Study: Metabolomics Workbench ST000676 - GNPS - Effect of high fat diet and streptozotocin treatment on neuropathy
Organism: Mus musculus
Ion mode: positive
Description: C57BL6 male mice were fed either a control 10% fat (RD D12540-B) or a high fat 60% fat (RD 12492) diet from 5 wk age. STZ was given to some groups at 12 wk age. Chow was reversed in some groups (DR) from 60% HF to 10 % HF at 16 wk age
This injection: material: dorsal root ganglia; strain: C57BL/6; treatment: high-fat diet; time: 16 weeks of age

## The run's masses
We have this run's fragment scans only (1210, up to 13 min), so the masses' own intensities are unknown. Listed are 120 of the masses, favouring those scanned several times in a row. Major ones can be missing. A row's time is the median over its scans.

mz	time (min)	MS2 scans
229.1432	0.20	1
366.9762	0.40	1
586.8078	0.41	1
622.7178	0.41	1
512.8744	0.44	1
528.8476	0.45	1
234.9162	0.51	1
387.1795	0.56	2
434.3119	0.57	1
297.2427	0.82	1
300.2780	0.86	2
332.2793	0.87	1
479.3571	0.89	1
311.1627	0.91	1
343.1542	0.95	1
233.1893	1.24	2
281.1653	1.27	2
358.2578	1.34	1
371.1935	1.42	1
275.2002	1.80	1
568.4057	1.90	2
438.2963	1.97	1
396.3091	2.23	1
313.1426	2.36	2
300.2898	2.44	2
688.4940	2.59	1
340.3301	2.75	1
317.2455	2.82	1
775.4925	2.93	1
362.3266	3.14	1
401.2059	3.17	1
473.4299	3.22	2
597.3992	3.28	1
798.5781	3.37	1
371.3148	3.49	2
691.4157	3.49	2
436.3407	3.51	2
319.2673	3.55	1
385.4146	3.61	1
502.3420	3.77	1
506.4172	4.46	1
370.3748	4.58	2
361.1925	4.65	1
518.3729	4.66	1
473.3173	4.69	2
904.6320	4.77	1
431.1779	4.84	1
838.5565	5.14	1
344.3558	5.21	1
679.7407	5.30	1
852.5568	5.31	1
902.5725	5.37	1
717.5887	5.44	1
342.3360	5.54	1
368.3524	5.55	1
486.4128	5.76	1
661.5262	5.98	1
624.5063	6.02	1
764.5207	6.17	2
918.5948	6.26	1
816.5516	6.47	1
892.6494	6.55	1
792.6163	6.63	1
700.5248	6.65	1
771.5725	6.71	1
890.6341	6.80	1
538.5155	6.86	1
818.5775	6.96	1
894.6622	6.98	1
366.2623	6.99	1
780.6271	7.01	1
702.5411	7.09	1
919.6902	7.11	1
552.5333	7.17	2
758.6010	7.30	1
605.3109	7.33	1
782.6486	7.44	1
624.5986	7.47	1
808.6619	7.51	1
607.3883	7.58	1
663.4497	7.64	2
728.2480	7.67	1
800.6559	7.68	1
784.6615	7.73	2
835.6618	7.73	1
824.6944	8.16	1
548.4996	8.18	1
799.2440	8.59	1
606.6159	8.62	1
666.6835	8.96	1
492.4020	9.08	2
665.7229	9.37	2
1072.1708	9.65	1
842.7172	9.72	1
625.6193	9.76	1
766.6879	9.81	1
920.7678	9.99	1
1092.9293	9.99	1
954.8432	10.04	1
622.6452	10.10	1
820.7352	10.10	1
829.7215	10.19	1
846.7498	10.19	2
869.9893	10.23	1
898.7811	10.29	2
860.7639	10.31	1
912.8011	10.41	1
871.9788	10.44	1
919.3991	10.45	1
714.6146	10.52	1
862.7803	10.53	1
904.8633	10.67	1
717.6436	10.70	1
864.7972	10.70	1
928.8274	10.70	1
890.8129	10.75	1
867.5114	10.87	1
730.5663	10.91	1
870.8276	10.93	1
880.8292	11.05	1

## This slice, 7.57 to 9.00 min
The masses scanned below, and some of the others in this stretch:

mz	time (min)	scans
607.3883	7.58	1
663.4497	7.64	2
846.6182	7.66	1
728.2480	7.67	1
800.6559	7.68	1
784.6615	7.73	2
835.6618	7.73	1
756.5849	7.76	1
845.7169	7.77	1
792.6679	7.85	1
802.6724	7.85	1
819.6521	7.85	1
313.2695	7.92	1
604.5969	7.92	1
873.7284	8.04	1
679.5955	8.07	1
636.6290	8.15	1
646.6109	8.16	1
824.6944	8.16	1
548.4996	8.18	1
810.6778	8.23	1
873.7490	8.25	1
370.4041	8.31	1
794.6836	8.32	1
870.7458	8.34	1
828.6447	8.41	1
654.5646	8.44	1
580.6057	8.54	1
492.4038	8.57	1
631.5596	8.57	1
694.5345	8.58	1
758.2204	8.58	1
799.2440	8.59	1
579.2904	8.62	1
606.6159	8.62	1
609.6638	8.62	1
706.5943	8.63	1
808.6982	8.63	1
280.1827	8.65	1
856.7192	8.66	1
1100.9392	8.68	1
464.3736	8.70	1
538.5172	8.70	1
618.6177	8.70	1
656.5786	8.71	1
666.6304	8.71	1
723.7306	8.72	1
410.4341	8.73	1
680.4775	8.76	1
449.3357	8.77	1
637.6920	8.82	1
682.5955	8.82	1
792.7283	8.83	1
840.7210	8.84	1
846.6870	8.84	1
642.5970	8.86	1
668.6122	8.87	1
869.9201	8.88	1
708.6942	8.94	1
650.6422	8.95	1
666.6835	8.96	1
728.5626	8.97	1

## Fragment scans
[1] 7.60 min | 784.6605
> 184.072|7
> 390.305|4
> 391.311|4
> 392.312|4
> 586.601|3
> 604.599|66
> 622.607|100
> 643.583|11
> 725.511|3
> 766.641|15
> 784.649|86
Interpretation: Likely formula C46H89NO8 ([M+H]+, ion C46H90NO8+). (p = 0.90)

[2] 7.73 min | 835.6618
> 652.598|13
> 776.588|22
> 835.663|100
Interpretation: [M+Na]+ of SM 42:2;O2, C47H93N2O6P. (p = 0.95)

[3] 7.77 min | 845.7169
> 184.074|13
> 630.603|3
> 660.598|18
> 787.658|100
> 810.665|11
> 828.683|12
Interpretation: Tentatively the lipid HexCer 42:1;O3 (C48H93NO9, [M+NH4]+). (p = 0.57)

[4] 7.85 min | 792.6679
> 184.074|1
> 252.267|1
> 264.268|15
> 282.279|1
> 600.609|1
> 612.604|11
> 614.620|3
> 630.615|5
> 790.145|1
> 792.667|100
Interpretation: Assigned ions: 630.615 C42H80NO2+, 614.620 C42H80NO+, 264.268 C18H34N+. Tentatively the lipid HexCer 42:2;O2 (C48H91NO8, [M+H-H2O]+). (p = 0.60)

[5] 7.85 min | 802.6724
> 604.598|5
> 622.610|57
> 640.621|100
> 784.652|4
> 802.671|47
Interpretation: Fragments: 640.621 C40H82NO4+, 622.610 C40H80NO3+. Probably HexCer 40:0;O3, C46H91NO9, as [M+H]+. (p = 0.80)

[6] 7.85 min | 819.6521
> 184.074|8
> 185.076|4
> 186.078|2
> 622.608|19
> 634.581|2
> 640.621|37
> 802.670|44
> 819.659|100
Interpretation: Ion formula probably C45H92N2O8P+. Another ion of the same compound would help confirm this. (p = 0.66)

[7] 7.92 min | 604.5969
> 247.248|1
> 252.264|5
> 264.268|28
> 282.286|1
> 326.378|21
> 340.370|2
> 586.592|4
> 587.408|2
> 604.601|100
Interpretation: Fragments: 586.592 C40H76NO+, 326.378 C22H48N+, 264.268 C18H34N+. Ion formula probably C40H78NO2+. (p = 0.74)

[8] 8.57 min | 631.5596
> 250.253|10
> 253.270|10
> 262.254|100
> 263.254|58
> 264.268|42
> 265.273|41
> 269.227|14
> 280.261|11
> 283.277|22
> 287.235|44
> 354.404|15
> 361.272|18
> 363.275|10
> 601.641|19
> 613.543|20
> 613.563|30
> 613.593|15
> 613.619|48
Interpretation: Ion formula probably C41H75O4+. A better scan would help confirm this.

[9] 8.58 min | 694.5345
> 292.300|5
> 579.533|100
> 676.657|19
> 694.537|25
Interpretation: Ion formula probably C37H77NO8P+. Another ion of the same compound would help confirm this.

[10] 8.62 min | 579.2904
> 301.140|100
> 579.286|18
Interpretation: Composition C32H44NaO8+; not identified further. A better scan would help confirm this. (p = 0.95)

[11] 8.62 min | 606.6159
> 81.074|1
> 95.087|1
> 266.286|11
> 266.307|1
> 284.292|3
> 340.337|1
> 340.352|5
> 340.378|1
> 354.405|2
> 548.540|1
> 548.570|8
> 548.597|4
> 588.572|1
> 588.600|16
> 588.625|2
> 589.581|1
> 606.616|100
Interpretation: Ion formula probably C40H80NO2+. Another ion of the same compound would help confirm this.

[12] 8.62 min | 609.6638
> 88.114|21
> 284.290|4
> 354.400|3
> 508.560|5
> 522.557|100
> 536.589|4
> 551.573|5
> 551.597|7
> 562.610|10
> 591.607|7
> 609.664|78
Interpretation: Likely inorganic or metal-containing ion. (p = 0.80)

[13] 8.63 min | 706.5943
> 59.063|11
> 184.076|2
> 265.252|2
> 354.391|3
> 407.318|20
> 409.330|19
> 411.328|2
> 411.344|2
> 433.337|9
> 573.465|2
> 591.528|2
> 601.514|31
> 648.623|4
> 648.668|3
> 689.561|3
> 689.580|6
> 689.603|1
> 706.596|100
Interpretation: Ion formula probably C43H80NO6+. A better scan would help confirm this.

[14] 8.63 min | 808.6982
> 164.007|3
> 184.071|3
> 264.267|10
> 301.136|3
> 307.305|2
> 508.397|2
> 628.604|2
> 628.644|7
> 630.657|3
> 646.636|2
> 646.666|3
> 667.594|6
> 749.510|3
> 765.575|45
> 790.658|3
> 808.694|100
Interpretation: Peaks explained: 630.657 C43H84NO+, 628.644 C43H82NO+, 628.604 C42H78NO2+, 508.397 C30H54NO5+, 264.267 C18H34N+. Ion formula probably C49H94NO7+.

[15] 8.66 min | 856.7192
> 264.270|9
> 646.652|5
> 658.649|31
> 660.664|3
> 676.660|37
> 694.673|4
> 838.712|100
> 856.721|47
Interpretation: Peaks explained: 838.712 C50H96NO8+, 676.660 C44H86NO3+. Tentatively the lipid HexCer 44:1;O3 (C50H97NO9, [M+H]+). (p = 0.50)

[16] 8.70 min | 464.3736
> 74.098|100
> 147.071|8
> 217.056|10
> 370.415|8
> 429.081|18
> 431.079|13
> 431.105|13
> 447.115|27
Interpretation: Ion formula probably C28H50NO4+. A better scan would help confirm this.

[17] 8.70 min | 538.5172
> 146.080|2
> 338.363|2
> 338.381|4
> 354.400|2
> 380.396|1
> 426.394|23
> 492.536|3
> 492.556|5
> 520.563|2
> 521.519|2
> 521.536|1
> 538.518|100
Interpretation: Ranked ion formulas (unconfirmed): C34H68NO3+, score 0.63. Top candidate: [M+H]+ of C34H67NO3. If C34H68NO3+: peaks explained: 426.394 C26H52NO3+, 338.381 C23H48N+, 146.080 C6H12NO3+.

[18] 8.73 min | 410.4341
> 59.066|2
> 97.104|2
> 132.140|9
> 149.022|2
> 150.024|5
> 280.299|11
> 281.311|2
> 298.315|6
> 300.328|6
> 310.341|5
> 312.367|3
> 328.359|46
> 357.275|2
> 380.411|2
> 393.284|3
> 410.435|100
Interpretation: Ranked ion formulas (unconfirmed): C27H56NO+, score 0.55. Top candidate: [M+H]+ of C27H55NO. If C27H56NO+: assigned product ions: 328.359 C21H46NO+, 300.328 C19H42NO+, 280.299 C19H38N+.

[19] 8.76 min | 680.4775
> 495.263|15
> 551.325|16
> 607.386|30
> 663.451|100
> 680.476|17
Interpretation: Fragments: 663.451 C42H64O4P+, 551.325 C34H48O4P+. [M+NH4]+ of C42H63O4P; best candidate, uncertain: Tris(2,4-di-tert-butylphenyl)phosphate, CC(C)(C)c1ccc(OP(=O)(Oc2ccc(C(C)(C)C)cc2C(C)(C)C)Oc2ccc(C(C)(C)C)cc2C(C)(C)C)c(C(C)(C)C)c1. (p = 0.61). Class: Organic phosphoric acids and derivatives.
Candidates for C42H63O4P [M+NH4]+, with the chance of each:
  Tris(2,4-di-tert-butylphenyl)phosphate, CC(C)(C)c1ccc(OP(=O)(Oc2ccc(C(C)(C)C)cc2C(C)(C)C)Oc2ccc(C(C)(C)C)cc2C(C)(C)C)c(C(C)(C)C)c1, p=61%
  tris(3,5-ditert-butylphenyl) phosphate, CC(C)(C)c1cc(OP(=O)(Oc2cc(C(C)(C)C)cc(C(C)(C)C)c2)Oc2cc(C(C)(C)C)cc(C(C)(C)C)c2)cc(C(C)(C)C)c1, p=4%
  something else, p=35%

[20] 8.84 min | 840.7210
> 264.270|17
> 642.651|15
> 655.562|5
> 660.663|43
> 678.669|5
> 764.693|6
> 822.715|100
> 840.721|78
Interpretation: Precursor loses H2O to 822.715, C6H12O6 to 660.663.

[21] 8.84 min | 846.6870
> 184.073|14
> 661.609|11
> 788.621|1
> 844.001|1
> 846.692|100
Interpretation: Likely formula C48H96NO8P ([M+H]+, ion C48H97NO8P+). (p = 0.70) Class: Glycerophospholipids.

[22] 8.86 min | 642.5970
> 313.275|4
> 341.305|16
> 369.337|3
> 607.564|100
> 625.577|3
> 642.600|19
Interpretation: Fragment formulas: 607.564 C39H75O4+, 341.305 C21H41O3+. Ion formula probably C39H80NO5+.

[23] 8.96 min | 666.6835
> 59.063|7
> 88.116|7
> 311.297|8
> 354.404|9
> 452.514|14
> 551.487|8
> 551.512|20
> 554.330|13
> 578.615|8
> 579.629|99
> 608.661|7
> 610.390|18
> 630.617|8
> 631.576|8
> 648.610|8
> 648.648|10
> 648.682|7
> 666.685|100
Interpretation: Likely inorganic or metal-containing ion. A better scan would help confirm this. (p = 0.78)

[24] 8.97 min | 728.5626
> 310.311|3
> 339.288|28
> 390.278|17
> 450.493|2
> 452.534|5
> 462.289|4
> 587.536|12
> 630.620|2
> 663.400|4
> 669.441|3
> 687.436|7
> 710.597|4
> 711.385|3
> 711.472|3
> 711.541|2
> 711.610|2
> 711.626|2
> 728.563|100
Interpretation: Assigned product ions: 339.288 C21H39O3+, 310.311 C20H40NO+. Probably PE O-36:3, C41H78NO7P, as [M+H]+. (p = 0.87)

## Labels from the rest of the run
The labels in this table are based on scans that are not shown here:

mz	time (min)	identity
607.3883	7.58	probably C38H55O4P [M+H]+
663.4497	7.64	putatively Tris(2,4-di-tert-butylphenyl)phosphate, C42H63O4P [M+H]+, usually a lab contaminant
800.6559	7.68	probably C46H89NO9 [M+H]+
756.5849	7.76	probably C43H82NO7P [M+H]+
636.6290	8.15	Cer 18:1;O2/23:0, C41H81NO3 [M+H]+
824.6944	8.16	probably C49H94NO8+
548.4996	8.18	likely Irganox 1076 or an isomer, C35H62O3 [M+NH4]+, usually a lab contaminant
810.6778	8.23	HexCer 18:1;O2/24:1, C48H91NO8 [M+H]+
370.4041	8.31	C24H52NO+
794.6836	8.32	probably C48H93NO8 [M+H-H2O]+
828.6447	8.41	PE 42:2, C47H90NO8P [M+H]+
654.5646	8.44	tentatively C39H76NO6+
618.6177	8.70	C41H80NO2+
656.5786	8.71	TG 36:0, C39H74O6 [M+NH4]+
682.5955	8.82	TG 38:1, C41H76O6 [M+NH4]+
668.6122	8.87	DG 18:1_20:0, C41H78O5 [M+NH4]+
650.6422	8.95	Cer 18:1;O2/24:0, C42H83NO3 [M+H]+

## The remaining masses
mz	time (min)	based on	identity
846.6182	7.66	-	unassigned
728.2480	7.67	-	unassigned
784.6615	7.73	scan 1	probably C46H89NO8 [M+H]+
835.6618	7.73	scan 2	SM 42:2;O2, C47H93N2O6P [M+Na]+
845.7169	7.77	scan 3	tentatively HexCer 42:1;O3, C48H93NO9 [M+NH4]+
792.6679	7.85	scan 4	tentatively HexCer 42:2;O2, C48H91NO8 [M+H-H2O]+
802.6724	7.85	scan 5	likely HexCer 40:0;O3, C46H91NO9 [M+H]+
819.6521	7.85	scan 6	tentatively C45H92N2O8P+
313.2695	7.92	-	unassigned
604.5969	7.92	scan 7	tentatively C40H78NO2+
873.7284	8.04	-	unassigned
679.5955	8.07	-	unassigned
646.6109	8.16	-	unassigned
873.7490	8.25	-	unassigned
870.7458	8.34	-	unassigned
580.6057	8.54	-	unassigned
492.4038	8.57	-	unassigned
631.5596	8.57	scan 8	tentatively C41H75O4+
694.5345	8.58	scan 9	tentatively C37H77NO8P+
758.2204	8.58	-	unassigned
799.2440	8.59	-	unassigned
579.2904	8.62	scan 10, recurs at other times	probably C32H44NaO8+ (perhaps background, or a peak's tail)
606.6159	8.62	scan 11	tentatively C40H80NO2+
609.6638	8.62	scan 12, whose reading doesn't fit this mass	unassigned
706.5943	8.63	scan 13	tentatively C43H80NO6+
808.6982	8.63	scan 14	tentatively C49H94NO7+
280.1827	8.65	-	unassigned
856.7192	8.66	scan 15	tentatively HexCer 44:1;O3, C50H97NO9 [M+H]+
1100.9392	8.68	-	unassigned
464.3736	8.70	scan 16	tentatively C28H50NO4+
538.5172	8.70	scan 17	unassigned
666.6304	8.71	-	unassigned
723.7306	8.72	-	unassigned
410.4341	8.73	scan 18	unassigned
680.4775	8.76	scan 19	tentatively Tris(2,4-di-tert-butylphenyl)phosphate, C42H63O4P [M+NH4]+, usually a lab contaminant
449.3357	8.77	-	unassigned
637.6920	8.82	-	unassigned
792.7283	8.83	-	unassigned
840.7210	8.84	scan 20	unassigned
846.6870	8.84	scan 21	probably C48H96NO8P [M+H]+
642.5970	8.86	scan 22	tentatively C39H80NO5+
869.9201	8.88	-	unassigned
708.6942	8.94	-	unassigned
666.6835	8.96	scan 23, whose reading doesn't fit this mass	unassigned
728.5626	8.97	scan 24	likely PE O-36:3, C41H78NO7P [M+H]+